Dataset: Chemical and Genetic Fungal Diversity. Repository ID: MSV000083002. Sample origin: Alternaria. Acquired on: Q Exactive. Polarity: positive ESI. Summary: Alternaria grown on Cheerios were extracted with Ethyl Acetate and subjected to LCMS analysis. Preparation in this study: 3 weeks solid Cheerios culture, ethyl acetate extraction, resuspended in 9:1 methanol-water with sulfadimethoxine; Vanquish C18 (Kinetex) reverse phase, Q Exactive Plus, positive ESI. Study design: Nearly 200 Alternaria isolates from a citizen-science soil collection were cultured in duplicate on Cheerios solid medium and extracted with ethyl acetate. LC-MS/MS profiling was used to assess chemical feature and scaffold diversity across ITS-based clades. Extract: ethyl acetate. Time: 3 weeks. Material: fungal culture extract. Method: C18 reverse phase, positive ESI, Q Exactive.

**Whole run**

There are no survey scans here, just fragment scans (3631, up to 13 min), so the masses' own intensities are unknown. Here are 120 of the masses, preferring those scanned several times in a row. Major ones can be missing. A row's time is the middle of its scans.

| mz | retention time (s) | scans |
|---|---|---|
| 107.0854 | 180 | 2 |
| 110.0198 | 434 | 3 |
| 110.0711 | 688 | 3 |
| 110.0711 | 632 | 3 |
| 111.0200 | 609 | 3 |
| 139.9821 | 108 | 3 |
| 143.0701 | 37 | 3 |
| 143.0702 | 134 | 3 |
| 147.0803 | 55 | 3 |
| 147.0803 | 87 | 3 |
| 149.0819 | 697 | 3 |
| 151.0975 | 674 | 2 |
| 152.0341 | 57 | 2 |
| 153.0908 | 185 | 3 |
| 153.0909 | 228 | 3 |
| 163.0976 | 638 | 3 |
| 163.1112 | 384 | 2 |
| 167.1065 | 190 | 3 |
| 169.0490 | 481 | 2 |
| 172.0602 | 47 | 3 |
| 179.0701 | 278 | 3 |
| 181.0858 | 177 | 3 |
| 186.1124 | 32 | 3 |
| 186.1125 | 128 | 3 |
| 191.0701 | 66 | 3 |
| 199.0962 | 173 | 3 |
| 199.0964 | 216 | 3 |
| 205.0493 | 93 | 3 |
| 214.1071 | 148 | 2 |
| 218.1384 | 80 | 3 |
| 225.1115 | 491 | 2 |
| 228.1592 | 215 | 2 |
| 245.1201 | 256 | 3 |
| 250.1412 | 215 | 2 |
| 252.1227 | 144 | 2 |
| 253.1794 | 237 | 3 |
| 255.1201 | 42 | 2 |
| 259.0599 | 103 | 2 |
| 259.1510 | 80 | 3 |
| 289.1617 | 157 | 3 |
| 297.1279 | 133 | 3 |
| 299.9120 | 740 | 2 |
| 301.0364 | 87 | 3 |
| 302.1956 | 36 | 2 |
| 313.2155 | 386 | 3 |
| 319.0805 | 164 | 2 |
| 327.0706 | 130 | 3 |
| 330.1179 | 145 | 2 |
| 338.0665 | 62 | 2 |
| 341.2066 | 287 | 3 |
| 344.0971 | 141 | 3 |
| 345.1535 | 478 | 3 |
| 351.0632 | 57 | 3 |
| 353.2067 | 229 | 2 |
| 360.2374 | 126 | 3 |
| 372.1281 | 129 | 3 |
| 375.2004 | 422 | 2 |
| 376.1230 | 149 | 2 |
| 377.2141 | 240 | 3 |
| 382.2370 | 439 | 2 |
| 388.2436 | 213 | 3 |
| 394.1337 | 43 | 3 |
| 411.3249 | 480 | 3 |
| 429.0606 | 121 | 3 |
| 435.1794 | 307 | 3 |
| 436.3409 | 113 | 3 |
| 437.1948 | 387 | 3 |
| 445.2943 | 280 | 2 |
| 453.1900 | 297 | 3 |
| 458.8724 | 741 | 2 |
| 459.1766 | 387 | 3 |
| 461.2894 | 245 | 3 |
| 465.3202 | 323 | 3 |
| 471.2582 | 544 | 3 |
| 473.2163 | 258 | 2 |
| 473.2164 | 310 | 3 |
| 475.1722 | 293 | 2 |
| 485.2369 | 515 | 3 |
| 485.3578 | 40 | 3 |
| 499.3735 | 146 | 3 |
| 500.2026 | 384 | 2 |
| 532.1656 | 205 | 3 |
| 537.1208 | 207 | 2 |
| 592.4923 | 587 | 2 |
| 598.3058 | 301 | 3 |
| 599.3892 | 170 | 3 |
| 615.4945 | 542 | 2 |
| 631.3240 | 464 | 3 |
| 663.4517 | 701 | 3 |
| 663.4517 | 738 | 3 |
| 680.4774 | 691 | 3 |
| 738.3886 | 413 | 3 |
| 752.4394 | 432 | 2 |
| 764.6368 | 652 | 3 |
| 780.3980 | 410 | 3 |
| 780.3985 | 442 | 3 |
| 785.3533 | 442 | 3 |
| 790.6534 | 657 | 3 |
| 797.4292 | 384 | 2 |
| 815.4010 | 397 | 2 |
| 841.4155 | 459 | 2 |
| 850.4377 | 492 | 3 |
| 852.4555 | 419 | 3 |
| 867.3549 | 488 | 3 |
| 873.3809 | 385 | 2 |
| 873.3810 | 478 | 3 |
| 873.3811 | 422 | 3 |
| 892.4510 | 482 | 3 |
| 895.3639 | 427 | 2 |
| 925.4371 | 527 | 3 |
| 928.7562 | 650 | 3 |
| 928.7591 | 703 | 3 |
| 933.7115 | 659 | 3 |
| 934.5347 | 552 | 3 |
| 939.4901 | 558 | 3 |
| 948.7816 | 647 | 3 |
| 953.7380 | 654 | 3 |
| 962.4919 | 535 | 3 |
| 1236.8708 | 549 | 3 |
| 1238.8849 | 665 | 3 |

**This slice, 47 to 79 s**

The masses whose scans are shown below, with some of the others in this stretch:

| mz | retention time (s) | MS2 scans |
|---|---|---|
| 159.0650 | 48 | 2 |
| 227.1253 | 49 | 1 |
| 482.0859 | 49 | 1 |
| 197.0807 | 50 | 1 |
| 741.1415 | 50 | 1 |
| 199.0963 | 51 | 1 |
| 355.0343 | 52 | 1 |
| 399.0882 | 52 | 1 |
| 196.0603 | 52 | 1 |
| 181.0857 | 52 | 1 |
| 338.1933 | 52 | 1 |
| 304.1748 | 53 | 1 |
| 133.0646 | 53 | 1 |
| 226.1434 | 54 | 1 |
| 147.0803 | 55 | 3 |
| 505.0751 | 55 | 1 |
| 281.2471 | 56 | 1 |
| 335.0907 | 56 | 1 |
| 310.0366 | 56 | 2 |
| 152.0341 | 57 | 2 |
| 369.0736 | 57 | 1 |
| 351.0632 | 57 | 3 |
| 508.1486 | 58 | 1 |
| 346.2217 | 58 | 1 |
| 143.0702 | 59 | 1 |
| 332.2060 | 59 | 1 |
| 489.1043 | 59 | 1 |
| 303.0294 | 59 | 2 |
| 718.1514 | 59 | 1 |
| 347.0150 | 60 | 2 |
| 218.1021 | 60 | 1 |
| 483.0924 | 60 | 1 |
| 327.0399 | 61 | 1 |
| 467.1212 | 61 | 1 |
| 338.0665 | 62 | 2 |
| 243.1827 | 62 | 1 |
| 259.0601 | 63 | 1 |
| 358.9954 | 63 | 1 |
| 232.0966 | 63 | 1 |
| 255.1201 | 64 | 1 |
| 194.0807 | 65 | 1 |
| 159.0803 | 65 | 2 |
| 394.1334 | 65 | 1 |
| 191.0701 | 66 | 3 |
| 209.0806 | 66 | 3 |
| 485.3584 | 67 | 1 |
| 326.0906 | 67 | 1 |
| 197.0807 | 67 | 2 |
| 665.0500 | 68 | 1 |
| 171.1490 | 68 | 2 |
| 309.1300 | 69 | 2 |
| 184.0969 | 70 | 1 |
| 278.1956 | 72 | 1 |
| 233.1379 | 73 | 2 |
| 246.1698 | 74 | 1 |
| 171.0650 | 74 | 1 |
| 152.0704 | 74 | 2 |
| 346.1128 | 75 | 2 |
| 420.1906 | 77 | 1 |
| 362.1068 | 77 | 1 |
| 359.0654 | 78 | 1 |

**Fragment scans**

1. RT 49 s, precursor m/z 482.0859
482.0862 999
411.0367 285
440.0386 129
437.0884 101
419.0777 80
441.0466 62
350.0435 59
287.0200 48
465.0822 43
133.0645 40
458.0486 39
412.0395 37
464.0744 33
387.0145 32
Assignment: Losses from the precursor: H2O to 464.0744, C3H6 to 440.0386, C5H8O4 to 350.0435. Ranked ion formulas (unconfirmed): C27H16NO8+ 0.82; C19H20N3O10S+ 0.12.

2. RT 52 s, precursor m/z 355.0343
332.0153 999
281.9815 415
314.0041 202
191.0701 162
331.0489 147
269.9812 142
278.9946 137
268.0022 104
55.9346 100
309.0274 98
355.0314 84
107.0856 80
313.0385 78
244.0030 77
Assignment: Reads as metal adduct ion.

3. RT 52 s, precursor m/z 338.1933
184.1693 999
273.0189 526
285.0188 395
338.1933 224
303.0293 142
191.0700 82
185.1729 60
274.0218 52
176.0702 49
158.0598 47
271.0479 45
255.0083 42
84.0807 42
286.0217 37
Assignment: Ion formula C16H29NNaO5+; adduct and structure open. Another ion of the same compound would help confirm this.

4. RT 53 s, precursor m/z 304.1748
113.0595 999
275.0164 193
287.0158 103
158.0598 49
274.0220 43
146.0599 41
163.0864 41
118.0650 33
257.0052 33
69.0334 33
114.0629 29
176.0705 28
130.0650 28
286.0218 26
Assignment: Likely C=C(C)C(=O)OCCOCCOCCOC(=O)C(=C)C (C14H22O6, [M+NH4]+). Likely class: Carboxylic acids and derivatives.
Candidates for C14H22O6 [M+NH4]+, with the chance of each:
- C=C(C)C(=O)OCCOCCOCCOC(=O)C(=C)C 72%
- something else 28%
Peak assignments:
- 158.0598 C10H8NO+
- 113.0595 C6H9O2+ (*CCOC(=O)C(=C)C)

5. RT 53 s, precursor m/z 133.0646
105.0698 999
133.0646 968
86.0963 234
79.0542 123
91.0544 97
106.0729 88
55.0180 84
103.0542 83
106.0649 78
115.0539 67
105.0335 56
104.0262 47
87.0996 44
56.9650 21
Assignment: Losses from the precursor: CO to 105.0698. Low-mass fragments fit 115.0539 C9H7+, 105.0698 C8H9+, 103.0542 C8H7+, 91.0544 C7H7+, 86.0963 C5H12N+, 79.0542 C6H7+, 55.0180 C3H3O+. Often a marker: 86.0963 (leucine or isoleucine immonium); isomers are possible.

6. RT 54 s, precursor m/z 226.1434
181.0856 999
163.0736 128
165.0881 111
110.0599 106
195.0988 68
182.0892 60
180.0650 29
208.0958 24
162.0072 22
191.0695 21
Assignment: Ion formula probably C12H20NO3+.
Peak assignments:
- 181.0856 C10H13O3+ (C2H7N lost)
- 110.0599 C6H8NO+ (C6H12O2 lost)

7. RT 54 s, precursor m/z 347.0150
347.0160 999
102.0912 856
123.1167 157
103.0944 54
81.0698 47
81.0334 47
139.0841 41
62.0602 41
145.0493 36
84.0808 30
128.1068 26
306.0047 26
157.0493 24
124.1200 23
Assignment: Low-mass fragments fit 123.1167 C9H15+, 102.0912 C5H12NO+, 81.0698 C6H9+, 81.0334 C5H5O+.

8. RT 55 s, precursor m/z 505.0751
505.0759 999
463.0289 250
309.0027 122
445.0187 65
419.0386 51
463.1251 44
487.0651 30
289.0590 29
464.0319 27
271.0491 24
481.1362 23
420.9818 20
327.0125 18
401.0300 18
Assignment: Losses from the precursor: H2O to 487.0651, C3H6 to 463.0289. Ranked ion formulas (unconfirmed): C18H21N2O13S+ 0.10.

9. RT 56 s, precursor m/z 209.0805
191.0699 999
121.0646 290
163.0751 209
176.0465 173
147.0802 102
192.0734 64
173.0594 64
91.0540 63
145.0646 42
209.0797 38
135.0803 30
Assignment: Level 3: related to the [M+H]+ ion of 1-[4-hydroxy-3-(2-hydroxyethyl)phenyl]ethanone, CC(=O)c1ccc(O)c(CCO)c1, with +CO (+27.9949 Da). 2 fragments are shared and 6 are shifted. Formula C11H12O4, [M+H]+. The scaffold is a hypothesis.
Peak assignments:
- 209.0797 precursor
- 191.0699 C11H11O3+ (H2O lost)
- 176.0465 C10H8O3+•
- 173.0594 C11H9O2+ (2 H2O lost)
- 163.0751 C10H11O2+ (CH2O2 lost)
- 145.0646 C10H9O+ (CH2O2 + H2O lost)
- 135.0803 C9H11O+ (C2H2O3 lost)
- 121.0646 C8H9O+ (C3H4O3 lost)
- 91.0540 C7H7+ (C4H6O4 lost)

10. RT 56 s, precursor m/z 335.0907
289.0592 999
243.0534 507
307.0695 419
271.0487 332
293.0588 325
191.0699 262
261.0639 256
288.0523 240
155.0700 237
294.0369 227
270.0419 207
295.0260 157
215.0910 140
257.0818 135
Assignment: Reads as metal adduct ion.

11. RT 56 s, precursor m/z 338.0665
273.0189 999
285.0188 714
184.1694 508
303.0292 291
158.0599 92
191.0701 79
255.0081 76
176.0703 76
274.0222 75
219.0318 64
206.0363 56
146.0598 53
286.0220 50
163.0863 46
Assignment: Likely formula C12H14Cl2N2O4 ([M+NH4]+, ion C12H18Cl2N3O4+). Likely class: Benzene and substituted derivatives.
Candidates for C12H14Cl2N2O4 [M+NH4]+, with the chance of each:
- NC(=O)c1ccc(C(O)C(CO)NC(=O)C(Cl)Cl)cc1 18%
- O=CNc1ccc(C(O)C(CO)NC(=O)C(Cl)Cl)cc1 (in silico) 12%
- something else 70%
Peak assignments:
- 303.0292 C12H13Cl2N2O3+ (H2O + NH3 lost)
- 285.0188 C12H11Cl2N2O2+ (2 H2O + NH3 lost)
- 273.0189 C11H11Cl2N2O2+
- 255.0081 C11H9Cl2N2O+
- 219.0318 C11H8ClN2O+
- 206.0363 C11H9ClNO+
- 191.0701 C11H11O3+
- 176.0703 C10H10NO2+
- 163.0863 C9H11N2O+ (C3H7Cl2NO3 lost)
- 158.0599 C10H8NO+
- 146.0598 C9H8NO+

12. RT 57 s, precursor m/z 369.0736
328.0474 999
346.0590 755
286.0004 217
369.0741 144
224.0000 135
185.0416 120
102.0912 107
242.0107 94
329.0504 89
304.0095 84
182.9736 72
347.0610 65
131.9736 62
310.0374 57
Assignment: Low-mass fragments fit 102.0912 C5H12NO+.

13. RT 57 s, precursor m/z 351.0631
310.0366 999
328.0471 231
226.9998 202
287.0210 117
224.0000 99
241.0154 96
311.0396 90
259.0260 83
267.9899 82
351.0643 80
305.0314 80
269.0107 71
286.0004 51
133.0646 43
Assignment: Likely iron adduct ion: FeC14H19N2O5+.

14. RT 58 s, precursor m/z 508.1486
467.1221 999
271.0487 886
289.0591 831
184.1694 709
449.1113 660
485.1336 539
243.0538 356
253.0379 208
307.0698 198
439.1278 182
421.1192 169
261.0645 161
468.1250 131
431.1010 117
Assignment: Ranked ion formulas (unconfirmed): C20H32NO10P2+ 0.12; C25H28NNaO7P+ 0.09.

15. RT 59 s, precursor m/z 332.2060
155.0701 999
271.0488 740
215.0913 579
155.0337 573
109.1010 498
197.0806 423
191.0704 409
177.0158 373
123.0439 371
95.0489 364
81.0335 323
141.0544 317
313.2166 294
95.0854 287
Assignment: Likely formula C16H26O6 ([M+NH4]+, ion C16H30NO6+).
Peak assignments:
- 215.0913 C10H15O5+ (C6H15NO lost)
- 155.0701 C8H11O3+ (C8H19NO3 lost)
- 155.0337 C7H7O4+
- 141.0544 C7H9O3+ (C9H21NO3 lost)
- 123.0439 C7H7O2+
- 109.1010 C8H13+
- 95.0854 C7H11+
- 95.0489 C6H7O+
- 81.0335 C5H5O+

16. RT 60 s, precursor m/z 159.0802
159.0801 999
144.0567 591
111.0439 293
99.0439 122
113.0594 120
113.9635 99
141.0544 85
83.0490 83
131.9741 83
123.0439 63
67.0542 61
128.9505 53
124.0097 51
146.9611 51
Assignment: Likely formula C11H10O ([M+H]+, ion C11H11O+).

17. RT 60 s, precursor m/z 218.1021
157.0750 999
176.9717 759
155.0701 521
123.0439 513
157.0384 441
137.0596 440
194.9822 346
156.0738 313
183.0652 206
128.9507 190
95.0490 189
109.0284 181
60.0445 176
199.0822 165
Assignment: Likely formula C9H12O5 ([M+NH4]+, ion C9H16NO5+).

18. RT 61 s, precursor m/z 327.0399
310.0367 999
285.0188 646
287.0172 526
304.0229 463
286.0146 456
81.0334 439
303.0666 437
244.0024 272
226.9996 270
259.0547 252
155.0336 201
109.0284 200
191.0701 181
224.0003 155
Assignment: Low-mass fragments fit 109.0284 C6H5O2+, 81.0334 C5H5O+.

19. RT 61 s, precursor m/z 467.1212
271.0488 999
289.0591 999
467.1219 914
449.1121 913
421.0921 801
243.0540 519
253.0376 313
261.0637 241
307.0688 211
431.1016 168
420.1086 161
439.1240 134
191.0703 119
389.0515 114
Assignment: Unassigned.

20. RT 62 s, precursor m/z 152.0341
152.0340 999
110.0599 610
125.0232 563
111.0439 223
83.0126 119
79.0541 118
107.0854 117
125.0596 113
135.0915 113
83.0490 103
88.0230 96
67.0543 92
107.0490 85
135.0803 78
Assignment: Ion formula probably C7H6NO3+. Another ion of the same compound would help confirm this.

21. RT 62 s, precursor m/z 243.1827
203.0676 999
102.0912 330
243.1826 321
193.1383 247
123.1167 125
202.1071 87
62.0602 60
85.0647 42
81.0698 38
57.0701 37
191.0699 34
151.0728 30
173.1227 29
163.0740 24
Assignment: Low-mass fragments fit 123.1167 C9H15+, 102.0912 C5H12NO+, 62.0602 C2H8NO+.

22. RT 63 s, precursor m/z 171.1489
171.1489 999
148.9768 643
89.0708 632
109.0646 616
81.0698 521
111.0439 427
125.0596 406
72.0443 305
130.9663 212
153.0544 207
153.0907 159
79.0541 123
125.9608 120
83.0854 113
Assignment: Ion formula probably C9H19N2O+.

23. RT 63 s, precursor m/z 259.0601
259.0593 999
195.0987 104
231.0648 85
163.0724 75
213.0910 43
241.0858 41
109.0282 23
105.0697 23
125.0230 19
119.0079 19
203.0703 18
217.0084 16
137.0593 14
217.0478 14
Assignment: Ion formula C14H11O5+; adduct and structure open. A better scan would help confirm this.

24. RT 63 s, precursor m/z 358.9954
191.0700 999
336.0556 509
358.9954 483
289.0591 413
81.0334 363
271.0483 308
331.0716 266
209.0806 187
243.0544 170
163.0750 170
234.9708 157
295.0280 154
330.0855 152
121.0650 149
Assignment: Comes out with scan 11, and the two masses fit one molecule, C12H14Cl2N2O4, as [M+NH4]+ there and [M+K]+ here. Going by this scan only: Low-mass fragments fit 121.0650 C8H9O+, 81.0334 C5H5O+.

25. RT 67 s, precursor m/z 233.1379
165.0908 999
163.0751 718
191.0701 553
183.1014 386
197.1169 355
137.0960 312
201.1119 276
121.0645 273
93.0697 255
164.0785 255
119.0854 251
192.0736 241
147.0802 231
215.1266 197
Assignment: Likely formula C11H20O5 ([M+H]+, ion C11H21O5+).
Peak assignments:
- 215.1266 C11H19O4+ (H2O lost)
- 201.1119 C10H17O4+ (CH4O lost)
- 197.1169 C11H17O3+ (2 H2O lost)
- 183.1014 C10H15O3+
- 165.0908 C10H13O2+
- 163.0751 C10H11O2+
- 147.0802 C10H11O+
- 137.0960 C9H13O+
- 121.0645 C8H9O+
- 119.0854 C9H11+
- 93.0697 C7H9+

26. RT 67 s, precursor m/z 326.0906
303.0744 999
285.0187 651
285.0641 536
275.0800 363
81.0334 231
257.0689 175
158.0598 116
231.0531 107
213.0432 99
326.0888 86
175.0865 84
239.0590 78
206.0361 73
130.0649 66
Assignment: Reads as metal adduct ion.

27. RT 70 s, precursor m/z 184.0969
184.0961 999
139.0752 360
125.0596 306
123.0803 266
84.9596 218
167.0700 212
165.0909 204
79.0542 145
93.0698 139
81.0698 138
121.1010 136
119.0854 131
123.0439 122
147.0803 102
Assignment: Likely formula C9H13NO3 ([M+H]+, ion C9H14NO3+).
Candidates for C9H13NO3 [M+H]+, with the chance of each:
- 3-Aipta, CC(=O)C1=C(O)C(C(C)C)NC1=O 19%
- something else 81%
Peak assignments:
- 184.0961 precursor
- 167.0700 C9H11O3+ (NH3 lost)
- 139.0752 C8H11O2+ (CH3NO lost)
- 125.0596 C7H9O2+ (C2H5NO lost)
- 123.0803 C8H11O+ (CH3NO2 lost)
- 123.0439 C7H7O2+ (C2H7NO lost)
- 93.0698 C7H9+ (C2H5NO3 lost)
- 81.0698 C6H9+ (C3H5NO3 lost)
- 79.0542 C6H7+ (C3H7NO3 lost)

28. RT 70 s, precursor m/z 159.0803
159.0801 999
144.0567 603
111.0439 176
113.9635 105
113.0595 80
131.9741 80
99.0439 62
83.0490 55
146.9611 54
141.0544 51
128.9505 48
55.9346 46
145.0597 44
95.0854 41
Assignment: Likely formula C11H10O ([M+H]+, ion C11H11O+).
Candidates for C11H10O [M+H]+, with the chance of each:
- 2-methoxynaphthalene, COc1ccc2ccccc2c1 8%
- 1-methoxynaphthalene, COc1cccc2ccccc12 7%
- something else 85%
Peak assignments:
- 159.0801 precursor
- 144.0567 C10H8O+•
- 83.0490 C5H7O+ (C6H4 lost)

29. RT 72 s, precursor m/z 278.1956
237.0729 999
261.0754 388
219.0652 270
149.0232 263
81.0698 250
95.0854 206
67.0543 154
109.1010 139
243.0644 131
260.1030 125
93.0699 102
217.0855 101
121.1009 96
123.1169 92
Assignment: Ion formula probably C13H28NO5+. Another ion of the same compound would help confirm this. Some main peaks are unassigned, so the spectrum may be mixed.

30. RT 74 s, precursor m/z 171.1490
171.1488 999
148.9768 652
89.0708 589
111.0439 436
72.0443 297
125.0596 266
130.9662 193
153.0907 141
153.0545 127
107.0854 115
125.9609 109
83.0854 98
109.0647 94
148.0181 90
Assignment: Ion formula probably C9H19N2O+.

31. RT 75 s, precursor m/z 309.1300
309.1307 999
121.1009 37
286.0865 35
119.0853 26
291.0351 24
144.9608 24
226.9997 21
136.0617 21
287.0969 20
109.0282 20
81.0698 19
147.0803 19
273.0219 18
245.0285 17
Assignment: Likely formula C14H22O6 ([M+Na]+, ion C14H22NaO6+).

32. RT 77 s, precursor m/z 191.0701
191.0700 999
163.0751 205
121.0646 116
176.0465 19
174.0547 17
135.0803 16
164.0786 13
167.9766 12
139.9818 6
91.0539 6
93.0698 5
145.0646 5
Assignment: Ion formula C11H11O3+; adduct and structure open.
Peak assignments:
- 191.0700 precursor
- 163.0751 C10H11O2+ (CO lost)
- 135.0803 C9H11O+ (C2O2 lost)
- 121.0646 C8H9O+ (C3H2O2 lost)

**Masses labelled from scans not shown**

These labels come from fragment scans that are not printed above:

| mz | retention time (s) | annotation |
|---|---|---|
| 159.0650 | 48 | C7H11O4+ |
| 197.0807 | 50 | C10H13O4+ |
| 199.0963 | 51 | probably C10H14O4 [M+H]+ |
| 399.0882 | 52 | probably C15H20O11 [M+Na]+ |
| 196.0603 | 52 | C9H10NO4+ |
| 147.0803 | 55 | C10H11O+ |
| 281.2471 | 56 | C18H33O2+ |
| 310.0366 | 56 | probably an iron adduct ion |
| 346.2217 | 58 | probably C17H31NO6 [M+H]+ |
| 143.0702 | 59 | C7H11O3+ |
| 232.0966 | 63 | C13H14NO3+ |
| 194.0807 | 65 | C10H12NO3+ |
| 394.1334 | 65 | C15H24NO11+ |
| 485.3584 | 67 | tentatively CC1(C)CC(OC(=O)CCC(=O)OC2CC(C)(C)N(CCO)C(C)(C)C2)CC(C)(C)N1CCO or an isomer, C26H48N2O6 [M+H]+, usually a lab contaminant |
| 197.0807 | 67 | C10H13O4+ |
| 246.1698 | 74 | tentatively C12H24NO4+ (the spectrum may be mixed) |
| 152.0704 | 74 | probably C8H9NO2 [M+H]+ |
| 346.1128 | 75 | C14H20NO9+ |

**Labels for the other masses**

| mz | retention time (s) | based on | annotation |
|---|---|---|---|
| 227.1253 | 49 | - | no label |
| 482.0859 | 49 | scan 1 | no label |
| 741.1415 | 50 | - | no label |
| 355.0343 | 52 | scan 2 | probably a metal adduct ion |
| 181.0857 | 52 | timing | probably [M+H-H2O]+ of the molecule that gives 199.0963 (C10H14O4) |
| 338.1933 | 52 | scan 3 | probably C16H29NNaO5+ |
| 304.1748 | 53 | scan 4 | likely C=C(C)C(=O)OCCOCCOCCOC(=O)C(=C)C, C14H22O6 [M+NH4]+, usually a lab contaminant |
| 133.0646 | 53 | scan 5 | no label |
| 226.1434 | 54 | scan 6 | tentatively C12H20NO3+ |
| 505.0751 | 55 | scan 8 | no label |
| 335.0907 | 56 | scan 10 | probably a metal adduct ion |
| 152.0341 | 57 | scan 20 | tentatively C7H6NO3+ |
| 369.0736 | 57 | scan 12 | no label |
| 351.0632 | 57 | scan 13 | probably an iron adduct ion |
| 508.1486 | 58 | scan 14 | no label |
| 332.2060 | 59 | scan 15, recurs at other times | probably C16H26O6 [M+NH4]+ (perhaps background, or a peak's tail) |
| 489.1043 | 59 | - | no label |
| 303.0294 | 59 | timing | probably [M+H-H2O]+ of the molecule that gives 338.0665 (C12H14Cl2N2O4) |
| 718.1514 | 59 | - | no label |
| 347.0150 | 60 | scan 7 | no label |
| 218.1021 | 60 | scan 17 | probably C9H12O5 [M+NH4]+ |
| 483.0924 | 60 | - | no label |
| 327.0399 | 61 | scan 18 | no label |
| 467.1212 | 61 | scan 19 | no label |
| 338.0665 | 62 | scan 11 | probably C12H14Cl2N2O4 [M+NH4]+ |
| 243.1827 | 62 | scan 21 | no label |
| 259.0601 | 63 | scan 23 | probably C14H11O5+ |
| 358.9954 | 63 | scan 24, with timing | probably [M+K]+ of the molecule that gives 338.0665 (C12H14Cl2N2O4) |
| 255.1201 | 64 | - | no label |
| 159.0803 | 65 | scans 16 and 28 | probably C11H10O [M+H]+ |
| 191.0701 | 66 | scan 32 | C11H11O3+ |
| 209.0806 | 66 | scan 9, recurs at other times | probably C11H12O4 [M+H]+ (perhaps background, or a peak's tail) |
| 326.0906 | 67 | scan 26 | probably a metal adduct ion |
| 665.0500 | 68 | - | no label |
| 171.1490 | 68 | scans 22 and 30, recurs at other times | tentatively C9H19N2O+ (perhaps background, or a peak's tail) |
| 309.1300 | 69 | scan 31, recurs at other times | probably C14H22O6 [M+Na]+ (perhaps background, or a peak's tail) |
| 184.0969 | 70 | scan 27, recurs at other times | probably C9H13NO3 [M+H]+ (perhaps background, or a peak's tail) |
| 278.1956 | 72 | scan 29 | tentatively C13H28NO5+ (the spectrum may be mixed) |
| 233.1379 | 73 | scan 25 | probably C11H20O5 [M+H]+ |
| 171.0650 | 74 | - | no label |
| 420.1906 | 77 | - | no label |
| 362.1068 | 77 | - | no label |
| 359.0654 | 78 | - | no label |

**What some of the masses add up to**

- At 51 s, 2 masses probably come from one molecule, C10H14O4: 199.0963 [M+H]+ and 181.0857 [M+H-H2O]+.
- At 62 s, 3 masses probably come from one molecule, C12H14Cl2N2O4: 338.0665 [M+NH4]+, 358.9954 [M+K]+ and 303.0294 [M+H-H2O]+.